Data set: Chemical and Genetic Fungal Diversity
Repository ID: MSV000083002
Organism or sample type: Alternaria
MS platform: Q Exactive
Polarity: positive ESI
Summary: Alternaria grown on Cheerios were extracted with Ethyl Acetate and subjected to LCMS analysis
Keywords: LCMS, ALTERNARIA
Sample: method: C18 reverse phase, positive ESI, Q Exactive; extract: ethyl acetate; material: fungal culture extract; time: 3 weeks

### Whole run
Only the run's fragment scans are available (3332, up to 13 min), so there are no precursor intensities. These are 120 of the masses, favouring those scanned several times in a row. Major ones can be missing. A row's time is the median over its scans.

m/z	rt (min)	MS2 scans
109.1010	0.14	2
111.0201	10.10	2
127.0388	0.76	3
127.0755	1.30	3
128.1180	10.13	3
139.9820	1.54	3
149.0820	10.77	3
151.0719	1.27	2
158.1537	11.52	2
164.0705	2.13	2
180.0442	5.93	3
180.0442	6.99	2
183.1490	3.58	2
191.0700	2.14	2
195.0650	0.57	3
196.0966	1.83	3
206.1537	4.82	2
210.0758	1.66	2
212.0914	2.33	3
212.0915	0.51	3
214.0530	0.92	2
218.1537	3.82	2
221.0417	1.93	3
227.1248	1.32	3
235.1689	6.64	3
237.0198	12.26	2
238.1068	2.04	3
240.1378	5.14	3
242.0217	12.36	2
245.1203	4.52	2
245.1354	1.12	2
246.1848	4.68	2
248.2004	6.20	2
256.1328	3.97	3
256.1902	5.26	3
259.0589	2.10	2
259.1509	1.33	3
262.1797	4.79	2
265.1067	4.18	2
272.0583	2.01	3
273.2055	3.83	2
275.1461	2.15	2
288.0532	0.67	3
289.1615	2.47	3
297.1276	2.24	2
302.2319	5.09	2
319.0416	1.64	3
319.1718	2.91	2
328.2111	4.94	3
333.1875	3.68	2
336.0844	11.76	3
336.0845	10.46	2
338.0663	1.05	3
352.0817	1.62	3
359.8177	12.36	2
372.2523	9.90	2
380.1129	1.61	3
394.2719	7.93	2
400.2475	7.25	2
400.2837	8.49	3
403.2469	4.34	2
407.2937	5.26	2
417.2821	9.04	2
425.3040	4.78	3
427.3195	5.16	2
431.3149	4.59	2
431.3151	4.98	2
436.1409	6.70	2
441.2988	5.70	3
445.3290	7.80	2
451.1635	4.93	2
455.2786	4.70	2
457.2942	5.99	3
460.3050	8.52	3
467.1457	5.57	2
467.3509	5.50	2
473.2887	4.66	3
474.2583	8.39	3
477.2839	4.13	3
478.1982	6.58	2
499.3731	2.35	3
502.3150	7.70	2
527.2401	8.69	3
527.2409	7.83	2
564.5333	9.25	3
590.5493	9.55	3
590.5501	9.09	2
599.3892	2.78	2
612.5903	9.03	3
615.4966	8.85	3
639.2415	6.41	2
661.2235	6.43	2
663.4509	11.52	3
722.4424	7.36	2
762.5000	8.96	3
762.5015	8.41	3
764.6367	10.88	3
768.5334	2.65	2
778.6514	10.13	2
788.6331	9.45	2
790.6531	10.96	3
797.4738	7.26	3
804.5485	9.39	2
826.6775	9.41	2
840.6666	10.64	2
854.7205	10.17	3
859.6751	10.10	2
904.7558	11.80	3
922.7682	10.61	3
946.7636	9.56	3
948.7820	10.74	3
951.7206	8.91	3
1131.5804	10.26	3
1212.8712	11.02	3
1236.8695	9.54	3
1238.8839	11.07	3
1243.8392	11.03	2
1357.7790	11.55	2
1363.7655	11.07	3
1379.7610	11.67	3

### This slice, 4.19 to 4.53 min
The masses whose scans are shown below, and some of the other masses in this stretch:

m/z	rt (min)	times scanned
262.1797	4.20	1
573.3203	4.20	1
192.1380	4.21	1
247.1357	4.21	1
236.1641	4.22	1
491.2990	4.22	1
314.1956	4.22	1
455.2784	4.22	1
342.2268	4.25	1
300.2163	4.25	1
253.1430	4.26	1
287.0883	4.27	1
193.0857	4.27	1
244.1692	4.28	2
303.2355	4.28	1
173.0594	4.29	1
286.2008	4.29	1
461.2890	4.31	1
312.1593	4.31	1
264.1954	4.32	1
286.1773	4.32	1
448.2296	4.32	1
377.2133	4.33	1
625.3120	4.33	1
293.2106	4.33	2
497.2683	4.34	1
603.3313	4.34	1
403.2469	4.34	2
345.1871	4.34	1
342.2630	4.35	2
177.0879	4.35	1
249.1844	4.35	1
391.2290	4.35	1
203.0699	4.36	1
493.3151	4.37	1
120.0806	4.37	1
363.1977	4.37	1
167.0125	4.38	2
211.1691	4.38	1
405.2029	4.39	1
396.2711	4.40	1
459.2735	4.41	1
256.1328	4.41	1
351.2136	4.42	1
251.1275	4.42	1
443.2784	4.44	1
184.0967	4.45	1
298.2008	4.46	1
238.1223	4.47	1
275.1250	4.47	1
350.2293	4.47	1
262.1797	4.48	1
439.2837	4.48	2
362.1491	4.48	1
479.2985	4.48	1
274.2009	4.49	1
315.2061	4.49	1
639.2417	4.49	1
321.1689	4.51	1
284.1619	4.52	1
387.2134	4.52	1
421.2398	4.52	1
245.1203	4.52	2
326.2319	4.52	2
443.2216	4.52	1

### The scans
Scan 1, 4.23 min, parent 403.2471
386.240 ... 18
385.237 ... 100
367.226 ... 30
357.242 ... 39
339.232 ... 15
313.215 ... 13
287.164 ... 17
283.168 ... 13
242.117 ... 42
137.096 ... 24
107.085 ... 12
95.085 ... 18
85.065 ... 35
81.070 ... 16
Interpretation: Likely formula C24H34O5 ([M+H]+, ion C24H35O5+).
Annotated peaks:
- 385.237 C24H33O4+ (loss of H2O)
- 367.226 C24H31O3+ (loss of 2 H2O)
- 357.242 C23H33O3+ (loss of CH2O2)
- 339.232 C23H31O2+ (loss of CH2O2 + H2O)
- 313.215 C21H29O2+ (loss of C3H6O3)
- 287.164 C18H23O3+ (loss of C6H12O2)
- 283.168 C19H23O2+ (loss of C5H12O3)
- 137.096 C9H13O+
- 107.085 C8H11+
- 95.085 C7H11+
- 85.065 C5H9O+
- 81.070 C6H9+

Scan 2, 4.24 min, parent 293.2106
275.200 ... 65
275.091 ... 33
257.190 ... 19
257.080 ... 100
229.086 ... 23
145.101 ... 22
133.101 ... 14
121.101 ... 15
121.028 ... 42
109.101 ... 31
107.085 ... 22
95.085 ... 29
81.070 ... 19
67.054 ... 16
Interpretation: The ion is C18H29O3+.
Annotated peaks:
- 275.200 C18H27O2+ (loss of H2O)
- 257.190 C18H25O+ (loss of 2 H2O)
- 145.101 C11H13+ (loss of C7H16O3)
- 133.101 C10H13+ (loss of C8H16O3)
- 121.101 C9H13+ (loss of C9H16O3)
- 121.028 C7H5O2+ (loss of C11H24O)
- 109.101 C8H13+ (loss of C10H16O3)
- 107.085 C8H11+ (loss of C10H18O3)
- 95.085 C7H11+ (loss of C11H18O3)
- 81.070 C6H9+
- 67.054 C5H7+

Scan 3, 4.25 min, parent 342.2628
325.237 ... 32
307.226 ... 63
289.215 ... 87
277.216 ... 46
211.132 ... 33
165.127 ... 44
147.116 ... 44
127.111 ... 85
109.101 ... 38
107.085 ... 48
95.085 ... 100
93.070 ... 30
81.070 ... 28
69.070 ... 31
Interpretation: Likely formula C19H32O4 ([M+NH4]+, ion C19H36NO4+).
Annotated peaks:
- 325.237 C19H33O4+ (loss of NH3)
- 307.226 C19H31O3+ (loss of H2O + NH3)
- 289.215 C19H29O2+ (loss of 2 H2O + NH3)
- 277.216 C18H29O2+
- 211.132 C12H19O3+ (loss of C7H17NO)
- 165.127 C11H17O+ (loss of C8H19NO3)
- 147.116 C11H15+
- 127.111 C8H15O+
- 109.101 C8H13+
- 107.085 C8H11+
- 95.085 C7H11+
- 93.070 C7H9+
- 81.070 C6H9+
- 69.070 C5H9+

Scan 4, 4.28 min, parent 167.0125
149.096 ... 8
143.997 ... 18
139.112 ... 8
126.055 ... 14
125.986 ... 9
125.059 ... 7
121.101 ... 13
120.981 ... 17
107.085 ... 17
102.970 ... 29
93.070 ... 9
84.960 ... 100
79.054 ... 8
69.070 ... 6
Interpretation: Likely inorganic or metal-containing ion.

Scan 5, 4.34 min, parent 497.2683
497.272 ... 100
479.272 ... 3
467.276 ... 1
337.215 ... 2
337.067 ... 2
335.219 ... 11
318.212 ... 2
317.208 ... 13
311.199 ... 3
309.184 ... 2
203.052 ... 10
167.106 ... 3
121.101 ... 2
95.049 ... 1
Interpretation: Fragments with one fitting formula: 121.101 C9H13+, 95.049 C6H7O+.

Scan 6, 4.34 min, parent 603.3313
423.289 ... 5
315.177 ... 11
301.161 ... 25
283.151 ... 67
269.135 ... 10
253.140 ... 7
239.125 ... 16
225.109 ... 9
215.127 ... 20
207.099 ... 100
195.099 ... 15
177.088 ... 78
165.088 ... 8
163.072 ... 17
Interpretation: Unassigned.

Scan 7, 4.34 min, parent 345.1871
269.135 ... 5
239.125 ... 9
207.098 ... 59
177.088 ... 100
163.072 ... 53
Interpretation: Best ion formula, uncertain: C13H25N6O5+. Another ion of the same compound would help confirm this.
Annotated peaks:
- 269.135 C10H17N6O3+ (loss of C3H8O2)
- 239.125 C9H15N6O2+ (loss of C4H10O3)
- 177.088 C7H9N6+
- 163.072 C6H7N6+

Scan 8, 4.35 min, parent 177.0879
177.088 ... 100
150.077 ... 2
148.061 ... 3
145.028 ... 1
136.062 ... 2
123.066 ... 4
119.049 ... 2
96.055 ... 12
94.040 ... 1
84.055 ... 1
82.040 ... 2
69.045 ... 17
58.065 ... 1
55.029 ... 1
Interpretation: The ion is C7H9N6+.
Annotated peaks:
- 177.088 C7H9N6+ precursor
- 150.077 C6H8N5+ (loss of HCN)
- 148.061 C6H6N5+ (loss of CH3N)
- 136.062 C5H6N5+ (loss of C2H3N)
- 123.066 C5H7N4+ (loss of C2H2N2)
- 96.055 C4H6N3+ (loss of C3H3N3)
- 94.040 C4H4N3+ (loss of C3H5N3)
- 84.055 C3H6N3+ (loss of C4H3N3)
- 82.040 C3H4N3+ (loss of C4H5N3)
- 69.045 C3H5N2+ (loss of C4H4N4)
- 55.029 C2H3N2+ (loss of C5H6N4)

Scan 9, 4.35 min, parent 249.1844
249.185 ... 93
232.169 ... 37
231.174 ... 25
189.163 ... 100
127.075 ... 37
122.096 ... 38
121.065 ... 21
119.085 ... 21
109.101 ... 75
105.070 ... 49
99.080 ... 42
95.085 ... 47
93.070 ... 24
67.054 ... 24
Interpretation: The ion is C16H25O2+.
Annotated peaks:
- 249.185 C16H25O2+ precursor
- 231.174 C16H23O+ (loss of H2O)
- 189.163 C14H21+ (loss of C2H4O2)
- 127.075 C7H11O2+ (loss of C9H14)
- 121.065 C8H9O+ (loss of C8H16O)
- 119.085 C9H11+ (loss of C7H14O2)
- 109.101 C8H13+ (loss of C8H12O2)
- 105.070 C8H9+ (loss of C8H16O2)
- 99.080 C6H11O+ (loss of C10H14O)
- 95.085 C7H11+ (loss of C9H14O2)
- 93.070 C7H9+ (loss of C9H16O2)
- 67.054 C5H7+ (loss of C11H18O2)

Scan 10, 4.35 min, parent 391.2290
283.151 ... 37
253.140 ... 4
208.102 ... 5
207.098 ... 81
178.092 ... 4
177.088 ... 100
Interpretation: C15H30N6O6, seen as [M+H]+. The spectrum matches Hexa(methoxymethyl)melamine, COCN(COC)c1nc(N(COC)COC)nc(N(COC)COC)n1 (MSI level 2).
Annotated peaks:
- 207.098 C8H11N6O+
- 177.088 C7H9N6+

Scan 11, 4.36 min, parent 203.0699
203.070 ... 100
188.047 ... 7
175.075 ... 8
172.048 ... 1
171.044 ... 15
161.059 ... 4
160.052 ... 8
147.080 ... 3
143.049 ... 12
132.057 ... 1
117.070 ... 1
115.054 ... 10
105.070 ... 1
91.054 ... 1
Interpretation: The ion is C12H11O3+.
Annotated peaks:
- 203.070 C12H11O3+ precursor
- 188.047 C11H8O3+•
- 175.075 C11H11O2+ (loss of CO)
- 171.044 C11H7O2+ (loss of CH4O)
- 161.059 C10H9O2+ (loss of C2H2O)
- 160.052 C10H8O2+•
- 147.080 C10H11O+ (loss of C2O2)
- 143.049 C10H7O+ (loss of C2H4O2)
- 117.070 C9H9+ (loss of C3H2O3)
- 115.054 C9H7+ (loss of C3H4O3)
- 105.070 C8H9+ (loss of C4H2O3)
- 91.054 C7H7+ (loss of C5H4O3)

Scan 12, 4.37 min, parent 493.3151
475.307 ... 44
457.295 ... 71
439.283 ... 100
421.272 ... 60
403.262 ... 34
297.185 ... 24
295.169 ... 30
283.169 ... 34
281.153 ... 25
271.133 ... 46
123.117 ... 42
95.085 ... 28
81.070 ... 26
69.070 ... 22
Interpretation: Likely formula C28H44O7 ([M+H]+, ion C28H45O7+).
Annotated peaks:
- 457.295 C28H41O5+ (loss of 2 H2O)
- 439.283 C28H39O4+ (loss of 3 H2O)
- 421.272 C28H37O3+
- 403.262 C28H35O2+
- 271.133 C17H19O3+
- 123.117 C9H15+
- 95.085 C7H11+
- 81.070 C6H9+
- 69.070 C5H9+

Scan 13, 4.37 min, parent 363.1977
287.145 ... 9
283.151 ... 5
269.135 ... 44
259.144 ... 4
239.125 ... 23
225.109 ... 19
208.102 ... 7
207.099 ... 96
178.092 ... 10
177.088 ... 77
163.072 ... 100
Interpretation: Likely formula C13H26N6O6 ([M+H]+, ion C13H27N6O6+).
Chance of each structure for C13H26N6O6 [M+H]+:
- 46% COCN(CO)c1nc(N(CO)COC)nc(N(COC)COC)n1
- 23% COCN(COC)c1nc(N(CO)CO)nc(N(COC)COC)n1
- 31% not listed
Annotated peaks:
- 287.145 C10H19N6O4+ (loss of C3H8O2)
- 283.151 C11H19N6O3+
- 269.135 C10H17N6O3+
- 177.088 C7H9N6+
- 163.072 C6H7N6+

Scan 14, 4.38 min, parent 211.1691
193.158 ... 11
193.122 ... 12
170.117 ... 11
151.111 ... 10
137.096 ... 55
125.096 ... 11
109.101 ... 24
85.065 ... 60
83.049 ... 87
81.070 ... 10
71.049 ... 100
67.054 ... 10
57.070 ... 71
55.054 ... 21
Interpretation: Likely formula C13H22O2 ([M+H]+, ion C13H23O2+).
Annotated peaks:
- 193.158 C13H21O+ (loss of H2O)
- 151.111 C10H15O+ (loss of C3H8O)
- 137.096 C9H13O+ (loss of C4H10O)
- 125.096 C8H13O+ (loss of C5H10O)
- 109.101 C8H13+ (loss of C5H10O2)
- 85.065 C5H9O+ (loss of C8H14O)
- 83.049 C5H7O+ (loss of C8H16O)
- 81.070 C6H9+ (loss of C7H14O2)
- 71.049 C4H7O+ (loss of C9H16O)
- 67.054 C5H7+ (loss of C8H16O2)
- 57.070 C4H9+ (loss of C9H14O2)
- 55.054 C4H7+ (loss of C9H16O2)

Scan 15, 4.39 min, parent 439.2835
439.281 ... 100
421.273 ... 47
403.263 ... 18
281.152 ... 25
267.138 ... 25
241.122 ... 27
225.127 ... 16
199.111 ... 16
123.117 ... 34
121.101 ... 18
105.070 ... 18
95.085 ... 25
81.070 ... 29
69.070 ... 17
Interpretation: Precursor ion composition C28H39O4+; no structure assigned.
Annotated peaks:
- 439.281 C28H39O4+ precursor
- 421.273 C28H37O3+ (loss of H2O)
- 403.263 C28H35O2+ (loss of 2 H2O)
- 281.152 C19H21O2+ (loss of C9H18O2)
- 267.138 C18H19O2+ (loss of C10H20O2)
- 241.122 C16H17O2+ (loss of C12H22O2)
- 225.127 C16H17O+
- 199.111 C14H15O+
- 123.117 C9H15+
- 121.101 C9H13+
- 105.070 C8H9+
- 95.085 C7H11+
- 81.070 C6H9+
- 69.070 C5H9+

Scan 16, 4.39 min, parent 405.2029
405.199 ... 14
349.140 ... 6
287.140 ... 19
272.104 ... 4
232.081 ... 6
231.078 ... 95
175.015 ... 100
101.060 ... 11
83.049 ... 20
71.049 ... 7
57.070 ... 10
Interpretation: Fragments with one fitting formula: 101.060 C5H9O2+, 83.049 C5H7O+, 71.049 C4H7O+, 57.070 C4H9+. Tentative formulas, best first: C24H30NaO4+ 0.18.

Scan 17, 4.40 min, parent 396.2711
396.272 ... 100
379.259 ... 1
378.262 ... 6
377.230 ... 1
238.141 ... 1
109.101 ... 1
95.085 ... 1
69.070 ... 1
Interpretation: Best ion formula, uncertain: C20H39NNaO5+. Another ion of the same compound would help confirm this.
Annotated peaks:
- 396.272 C20H39NNaO5+ precursor
- 378.262 C20H37NNaO4+ (loss of H2O)
- 238.141 C11H21NNaO3+ (loss of C9H18O2)
- 109.101 C8H13+
- 95.085 C7H11+
- 69.070 C5H9+

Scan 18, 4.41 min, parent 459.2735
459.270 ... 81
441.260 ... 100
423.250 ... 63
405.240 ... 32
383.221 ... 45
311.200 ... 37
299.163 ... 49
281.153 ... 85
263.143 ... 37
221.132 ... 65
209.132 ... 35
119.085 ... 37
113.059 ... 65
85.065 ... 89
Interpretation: Fragments with one fitting formula: 119.085 C9H11+, 113.059 C6H9O2+, 85.065 C5H9O+.

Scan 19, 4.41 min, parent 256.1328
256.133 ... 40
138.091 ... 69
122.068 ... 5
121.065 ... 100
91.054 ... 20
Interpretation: Tentatively N-[2-(4-hydroxyphenyl)ethyl]-2-phenylacetamide, O=C(Cc1ccccc1)NCCc1ccc(O)cc1 (C16H17NO2, [M+H]+).
Chance of each structure for C16H17NO2 [M+H]+:
- 66% N-[2-(4-hydroxyphenyl)ethyl]-2-phenylacetamide, O=C(Cc1ccccc1)NCCc1ccc(O)cc1
- 34% not listed
Annotated peaks:
- 256.133 C16H18NO2+ precursor
- 138.091 C8H12NO+ (loss of C8H6O)
- 121.065 C8H9O+ (loss of C8H9NO)
- 91.054 C7H7+ (loss of C9H11NO2)

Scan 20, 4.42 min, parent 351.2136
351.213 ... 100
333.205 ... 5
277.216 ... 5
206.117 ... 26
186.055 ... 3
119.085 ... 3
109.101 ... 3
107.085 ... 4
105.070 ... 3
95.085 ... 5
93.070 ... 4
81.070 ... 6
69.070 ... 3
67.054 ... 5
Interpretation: Likely formula C18H32O5 ([M+Na]+, ion C18H32NaO5+). This scan alone may not settle the call.
Annotated peaks:
- 351.213 C18H32NaO5+ precursor
- 277.216 C18H29O2+
- 119.085 C9H11+
- 109.101 C8H13+
- 107.085 C8H11+
- 105.070 C8H9+
- 95.085 C7H11+
- 93.070 C7H9+
- 81.070 C6H9+
- 69.070 C5H9+
- 67.054 C5H7+

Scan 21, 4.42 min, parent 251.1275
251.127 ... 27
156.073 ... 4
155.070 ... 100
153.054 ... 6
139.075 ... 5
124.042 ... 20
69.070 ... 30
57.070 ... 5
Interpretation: The ion is C14H19O4+.
Annotated peaks:
- 251.127 C14H19O4+ precursor
- 155.070 C8H11O3+ (loss of C6H8O)
- 153.054 C8H9O3+ (loss of C6H10O)
- 139.075 C8H11O2+ (loss of C6H8O2)
- 69.070 C5H9+ (loss of C9H10O4)
- 57.070 C4H9+ (loss of C10H10O4)

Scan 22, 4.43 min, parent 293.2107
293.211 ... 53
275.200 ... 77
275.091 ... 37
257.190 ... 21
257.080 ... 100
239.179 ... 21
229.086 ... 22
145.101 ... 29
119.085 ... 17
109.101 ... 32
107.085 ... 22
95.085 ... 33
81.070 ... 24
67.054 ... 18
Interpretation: The ion is C18H29O3+.
Annotated peaks:
- 293.211 C18H29O3+ precursor
- 275.200 C18H27O2+ (loss of H2O)
- 257.190 C18H25O+ (loss of 2 H2O)
- 239.179 C18H23+ (loss of 3 H2O)
- 145.101 C11H13+ (loss of C7H16O3)
- 119.085 C9H11+ (loss of C9H18O3)
- 109.101 C8H13+ (loss of C10H16O3)
- 107.085 C8H11+ (loss of C10H18O3)
- 95.085 C7H11+ (loss of C11H18O3)
- 81.070 C6H9+
- 67.054 C5H7+

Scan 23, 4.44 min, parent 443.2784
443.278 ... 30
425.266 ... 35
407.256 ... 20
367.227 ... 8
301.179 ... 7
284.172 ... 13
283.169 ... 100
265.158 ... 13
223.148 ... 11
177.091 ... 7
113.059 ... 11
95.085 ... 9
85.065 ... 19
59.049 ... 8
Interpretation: The ion is C27H39O5+.
Annotated peaks:
- 443.278 C27H39O5+ precursor
- 367.227 C24H31O3+ (loss of C3H8O2)
- 301.179 C19H25O3+ (loss of C8H14O2)
- 283.169 C19H23O2+ (loss of C8H16O3)
- 265.158 C19H21O+ (loss of C8H18O4)
- 223.148 C17H19+
- 177.091 C11H13O2+
- 113.059 C6H9O2+
- 95.085 C7H11+
- 85.065 C5H9O+
- 59.049 C3H7O+

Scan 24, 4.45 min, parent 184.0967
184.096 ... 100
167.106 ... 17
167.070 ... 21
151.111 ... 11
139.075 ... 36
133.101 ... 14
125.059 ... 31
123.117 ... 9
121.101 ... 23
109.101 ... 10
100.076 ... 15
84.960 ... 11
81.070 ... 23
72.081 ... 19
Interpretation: Likely formula C9H13NO3 ([M+H]+, ion C9H14NO3+).
Chance of each structure for C9H13NO3 [M+H]+:
- 19% 3-Aipta, CC(=O)C1=C(O)C(C(C)C)NC1=O
- 81% not listed
Annotated peaks:
- 184.096 C9H14NO3+ precursor
- 167.070 C9H11O3+ (loss of NH3)
- 139.075 C8H11O2+ (loss of CH3NO)
- 125.059 C7H9O2+ (loss of C2H5NO)
- 109.101 C8H13+ (loss of CHNO3)
- 100.076 C5H10NO+ (loss of C4H4O2)
- 81.070 C6H9+ (loss of C3H5NO3)
- 72.081 C4H10N+ (loss of C5H4O3)

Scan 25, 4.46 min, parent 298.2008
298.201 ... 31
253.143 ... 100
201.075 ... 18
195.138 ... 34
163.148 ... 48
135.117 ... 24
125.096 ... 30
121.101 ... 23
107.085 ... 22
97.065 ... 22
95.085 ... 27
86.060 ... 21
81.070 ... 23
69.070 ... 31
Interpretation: The ion is C16H28NO4+.
Annotated peaks:
- 298.201 C16H28NO4+ precursor
- 253.143 C14H21O4+ (loss of C2H7N)
- 195.138 C12H19O2+ (loss of C4H9NO2)
- 163.148 C12H19+ (loss of C4H9NO4)
- 135.117 C10H15+ (loss of C6H13NO4)
- 125.096 C8H13O+ (loss of C8H15NO3)
- 121.101 C9H13+ (loss of C7H15NO4)
- 107.085 C8H11+ (loss of C8H17NO4)
- 97.065 C6H9O+
- 95.085 C7H11+
- 81.070 C6H9+
- 69.070 C5H9+

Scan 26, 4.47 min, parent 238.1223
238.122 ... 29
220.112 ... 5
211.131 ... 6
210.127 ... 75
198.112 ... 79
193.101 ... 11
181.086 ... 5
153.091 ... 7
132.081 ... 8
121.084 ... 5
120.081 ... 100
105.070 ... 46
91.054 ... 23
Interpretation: The ion is C16H16NO+.
Chance of each structure for C16H17NO2 [M+H-H2O]+:
- 24% 2-hydroxy-2-phenyl-N-(2-phenylethyl)acetamide, O=C(NCCc1ccccc1)C(O)c1ccccc1
- 76% not listed
Annotated peaks:
- 238.122 C16H16NO+ precursor
- 220.112 C16H14N+ (loss of H2O)
- 210.127 C15H16N+ (loss of CO)
- 193.101 C15H13+ (loss of CH3NO)
- 132.081 C9H10N+ (loss of C7H6O)
- 120.081 C8H10N+ (loss of C8H6O)
- 105.070 C8H9+ (loss of C8H7NO)
- 91.054 C7H7+ (loss of C9H9NO)

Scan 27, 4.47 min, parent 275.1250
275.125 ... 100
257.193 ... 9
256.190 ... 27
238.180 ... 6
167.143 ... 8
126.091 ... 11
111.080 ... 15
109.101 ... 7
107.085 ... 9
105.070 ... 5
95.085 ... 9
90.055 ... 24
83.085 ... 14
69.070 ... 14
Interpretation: Likely formula C14H20O4 ([M+Na]+, ion C14H20NaO4+). Another ion of the same compound would help confirm this.
Annotated peaks:
- 275.125 C14H20NaO4+ precursor
- 167.143 C11H19O+ (loss of C3HNaO3)
- 111.080 C7H11O+ (loss of C7H9NaO3)
- 109.101 C8H13+ (loss of C6H7NaO4)
- 107.085 C8H11+ (loss of C6H9NaO4)
- 105.070 C8H9+ (loss of C6H11NaO4)
- 95.085 C7H11+ (loss of C7H9NaO4)
- 83.085 C6H11+ (loss of C8H9NaO4)
- 69.070 C5H9+

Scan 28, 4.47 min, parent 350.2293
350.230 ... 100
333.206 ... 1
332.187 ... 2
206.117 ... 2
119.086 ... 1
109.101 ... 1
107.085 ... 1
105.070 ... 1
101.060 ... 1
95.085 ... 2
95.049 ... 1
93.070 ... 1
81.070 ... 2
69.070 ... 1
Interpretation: The ion is C18H33NNaO4+. Another ion of the same compound would help confirm this.
Annotated peaks:
- 350.230 C18H33NNaO4+ precursor
- 119.086 C9H11+
- 109.101 C8H13+
- 107.085 C8H11+
- 105.070 C8H9+
- 101.060 C5H9O2+
- 95.085 C7H11+
- 95.049 C6H7O+
- 93.070 C7H9+
- 81.070 C6H9+
- 69.070 C5H9+

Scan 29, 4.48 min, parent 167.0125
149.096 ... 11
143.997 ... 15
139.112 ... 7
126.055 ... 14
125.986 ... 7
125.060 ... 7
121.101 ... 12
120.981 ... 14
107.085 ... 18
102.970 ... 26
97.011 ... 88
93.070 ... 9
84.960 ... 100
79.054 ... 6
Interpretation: Likely inorganic or metal-containing ion. This scan alone may not settle the call.

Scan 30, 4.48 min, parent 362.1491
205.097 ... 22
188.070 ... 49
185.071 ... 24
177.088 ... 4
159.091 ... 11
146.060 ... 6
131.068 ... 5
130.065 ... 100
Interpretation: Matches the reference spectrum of Indole-3-acetyl-L-tryptophan. Formula C21H19N3O3, ion [M+H]+, structure O=C(Cc1c[nH]c2ccccc12)NC(Cc1c[nH]c2ccccc12)C(=O)O.
Annotated peaks:
- 205.097 C11H13N2O2+ from *NC(Cc1c[nH]c2ccccc12)C(=O)O
- 188.070 C11H10NO2+ from *C(Cc1c[nH]c2ccccc12)C(=O)O
- 185.071 C11H9N2O+ (loss of C10H11NO2)
- 159.091 C10H11N2+ tryptophan immonium
- 146.060 C9H8NO+
- 130.065 C9H8N+ indolylmethyl (quinolinium)

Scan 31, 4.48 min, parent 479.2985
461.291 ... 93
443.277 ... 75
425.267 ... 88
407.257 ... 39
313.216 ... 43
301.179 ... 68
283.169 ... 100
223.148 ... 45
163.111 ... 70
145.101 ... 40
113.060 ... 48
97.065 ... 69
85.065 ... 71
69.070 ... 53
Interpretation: Best ion formula, uncertain: C27H43O7+.
Annotated peaks:
- 443.277 C27H39O5+ (loss of 2 H2O)
- 425.267 C27H37O4+ (loss of 3 H2O)
- 407.257 C27H35O3+
- 313.216 C21H29O2+ (loss of C6H14O5)
- 301.179 C19H25O3+ (loss of C8H18O4)
- 223.148 C17H19+
- 163.111 C11H15O+
- 145.101 C11H13+
- 113.060 C6H9O2+
- 97.065 C6H9O+
- 85.065 C5H9O+
- 69.070 C5H9+

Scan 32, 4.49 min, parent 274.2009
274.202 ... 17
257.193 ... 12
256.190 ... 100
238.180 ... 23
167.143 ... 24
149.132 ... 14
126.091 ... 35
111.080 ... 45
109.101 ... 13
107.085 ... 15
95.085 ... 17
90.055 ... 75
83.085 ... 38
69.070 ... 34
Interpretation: Level 3: related to the [M+H]+ ion of 3-hydroxyundecanoyl glycine, CCCCCCCCC(O)CC(=O)NCC(=O)O, with +CH2 (+14.0157 Da). Likely C14H27NO4, observed as [M+H]+. The scaffold is a hypothesis.
Annotated peaks:
- 274.202 C14H28NO4+ precursor
- 256.190 C14H26NO3+ (loss of H2O)
- 167.143 C11H19O+ (loss of C3H9NO3)
- 149.132 C11H17+
- 111.080 C7H11O+ (loss of C7H17NO3)
- 109.101 C8H13+ (loss of C6H15NO4)
- 107.085 C8H11+
- 95.085 C7H11+ (loss of C7H17NO4)
- 90.055 C3H8NO2+ (loss of C11H20O2)
- 83.085 C6H11+ (loss of C8H17NO4)
- 69.070 C5H9+

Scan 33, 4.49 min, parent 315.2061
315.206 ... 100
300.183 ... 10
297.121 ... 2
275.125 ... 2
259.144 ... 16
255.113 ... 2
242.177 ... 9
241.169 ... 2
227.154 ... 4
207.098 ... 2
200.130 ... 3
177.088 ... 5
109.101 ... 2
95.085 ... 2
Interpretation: The ion is C19H27N2O2+.
Annotated peaks:
- 315.206 C19H27N2O2+ precursor
- 300.183 C18H24N2O2+•
- 259.144 C15H19N2O2+ (loss of C4H8)
- 242.177 C16H22N2+•
- 241.169 C16H21N2+ (loss of C3H6O2)
- 227.154 C15H19N2+ (loss of C4H8O2)
- 200.130 C13H16N2+•
- 109.101 C8H13+
- 95.085 C7H11+

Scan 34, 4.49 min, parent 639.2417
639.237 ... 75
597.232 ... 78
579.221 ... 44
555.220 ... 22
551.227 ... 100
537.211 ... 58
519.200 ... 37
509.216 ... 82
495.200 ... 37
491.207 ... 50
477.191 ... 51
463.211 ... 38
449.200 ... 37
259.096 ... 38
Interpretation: Neutral losses: C2H2O to 597.232, C2H4O2 to 579.221, C6H10O5 to 477.191, C6H8O6 to 463.211. Tentative formulas, best first: C34H39O12+ 0.73. The first would be C34H38O12 as [M+H]+. Assuming C34H39O12+: assigned product ions: 597.232 C32H37O11+, 579.221 C32H35O10+, 555.220 C30H35O10+, 551.227 C31H35O9+, 537.211 C30H33O9+, 519.200 C30H31O8+, 509.216 C29H33O8+, 495.200 C28H31O8+, 491.207 C29H31O7+, 477.191 C28H29O7+, 463.211 C28H31O6+, 259.096 C15H15O4+.

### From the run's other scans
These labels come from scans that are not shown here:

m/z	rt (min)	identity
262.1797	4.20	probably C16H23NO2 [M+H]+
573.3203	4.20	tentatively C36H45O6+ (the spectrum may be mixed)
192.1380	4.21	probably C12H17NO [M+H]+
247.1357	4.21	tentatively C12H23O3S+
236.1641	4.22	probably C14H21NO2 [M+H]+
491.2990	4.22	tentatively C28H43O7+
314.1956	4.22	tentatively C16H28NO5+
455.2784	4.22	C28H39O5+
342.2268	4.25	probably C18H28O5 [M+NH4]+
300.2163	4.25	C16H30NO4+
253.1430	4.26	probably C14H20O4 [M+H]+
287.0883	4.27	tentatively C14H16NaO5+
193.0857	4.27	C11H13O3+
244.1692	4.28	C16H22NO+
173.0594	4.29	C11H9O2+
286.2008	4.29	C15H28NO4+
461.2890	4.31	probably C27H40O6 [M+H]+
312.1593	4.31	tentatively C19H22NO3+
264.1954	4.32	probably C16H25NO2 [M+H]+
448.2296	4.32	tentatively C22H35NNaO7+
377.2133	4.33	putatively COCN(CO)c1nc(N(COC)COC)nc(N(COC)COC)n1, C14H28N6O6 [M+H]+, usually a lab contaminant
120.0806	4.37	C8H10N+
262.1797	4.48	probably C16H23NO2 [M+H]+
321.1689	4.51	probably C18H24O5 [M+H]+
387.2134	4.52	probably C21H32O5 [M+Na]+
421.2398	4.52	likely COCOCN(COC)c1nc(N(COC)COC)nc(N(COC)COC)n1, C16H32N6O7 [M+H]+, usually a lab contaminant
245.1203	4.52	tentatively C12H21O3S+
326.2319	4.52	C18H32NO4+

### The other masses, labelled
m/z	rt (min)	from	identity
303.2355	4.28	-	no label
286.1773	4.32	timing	probably [M+Na]+ of the molecule that gives 264.1954 (C16H25NO2)
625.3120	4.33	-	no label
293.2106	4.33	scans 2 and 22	C18H29O3+
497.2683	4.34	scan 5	no label
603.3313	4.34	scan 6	no label
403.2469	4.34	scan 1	probably C24H34O5 [M+H]+
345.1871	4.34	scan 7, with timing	probably [M+H-H2O]+ of the molecule that gives 363.1977 (C13H26N6O6)
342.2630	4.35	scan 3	probably C19H32O4 [M+NH4]+
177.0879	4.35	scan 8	C7H9N6+
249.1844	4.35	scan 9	C16H25O2+
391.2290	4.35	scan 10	putatively Hexa(methoxymethyl)melamine, C15H30N6O6 [M+H]+, usually a lab contaminant
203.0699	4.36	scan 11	C12H11O3+
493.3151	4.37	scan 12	probably C28H44O7 [M+H]+
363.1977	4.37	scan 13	probably C13H26N6O6 [M+H]+
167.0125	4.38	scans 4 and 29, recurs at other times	probably an inorganic or metal-containing ion (perhaps background, or a peak's tail)
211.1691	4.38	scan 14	probably C13H22O2 [M+H]+
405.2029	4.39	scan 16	no label
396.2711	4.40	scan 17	tentatively C20H39NNaO5+
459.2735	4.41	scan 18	no label
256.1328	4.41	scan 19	tentatively N-[2-(4-hydroxyphenyl)ethyl]-2-phenylacetamide, C16H17NO2 [M+H]+
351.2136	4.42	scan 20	probably C18H32O5 [M+Na]+
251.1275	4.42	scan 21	C14H19O4+
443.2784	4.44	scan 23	C27H39O5+
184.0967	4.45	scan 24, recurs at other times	probably C9H13NO3 [M+H]+ (perhaps background, or a peak's tail)
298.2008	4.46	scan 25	C16H28NO4+
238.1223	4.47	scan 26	C16H16NO+
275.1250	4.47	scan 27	probably C14H20O4 [M+Na]+
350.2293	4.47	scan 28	probably C18H33NNaO4+
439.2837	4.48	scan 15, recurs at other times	C28H39O4+ (perhaps background, or a peak's tail)
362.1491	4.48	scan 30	putatively Indole-3-acetyl-L-tryptophan, C21H19N3O3 [M+H]+
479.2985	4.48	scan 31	tentatively C27H43O7+
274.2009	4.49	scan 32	probably C14H27NO4 [M+H]+
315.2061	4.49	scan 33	C19H27N2O2+
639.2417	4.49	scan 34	no label
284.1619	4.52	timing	probably [M+Na]+ of the molecule that gives 262.1797 (C16H23NO2)
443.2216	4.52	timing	probably [M+Na]+ of the molecule that gives 421.2398 (likely COCOCN(COC)c1nc(N(COC)COC)nc(N(COC)COC)n1), usually a lab contaminant

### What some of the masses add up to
- At 4.32 min, 2 masses probably come from one molecule, C16H25NO2: 264.1954 [M+H]+ and 286.1773 [M+Na]+.
- At 4.37 min, 2 masses probably come from one molecule, C13H26N6O6: 363.1977 [M+H]+ and 345.1871 [M+H-H2O]+.
- At 4.48 min, 2 masses probably come from one molecule, C16H23NO2: 262.1797 [M+H]+ and 284.1619 [M+Na]+.
- At 4.52 min, 2 masses probably come from one molecule, likely COCOCN(COC)c1nc(N(COC)COC)nc(N(COC)COC)n1 (C16H32N6O7), usually a lab contaminant: 421.2398 [M+H]+ and 443.2216 [M+Na]+.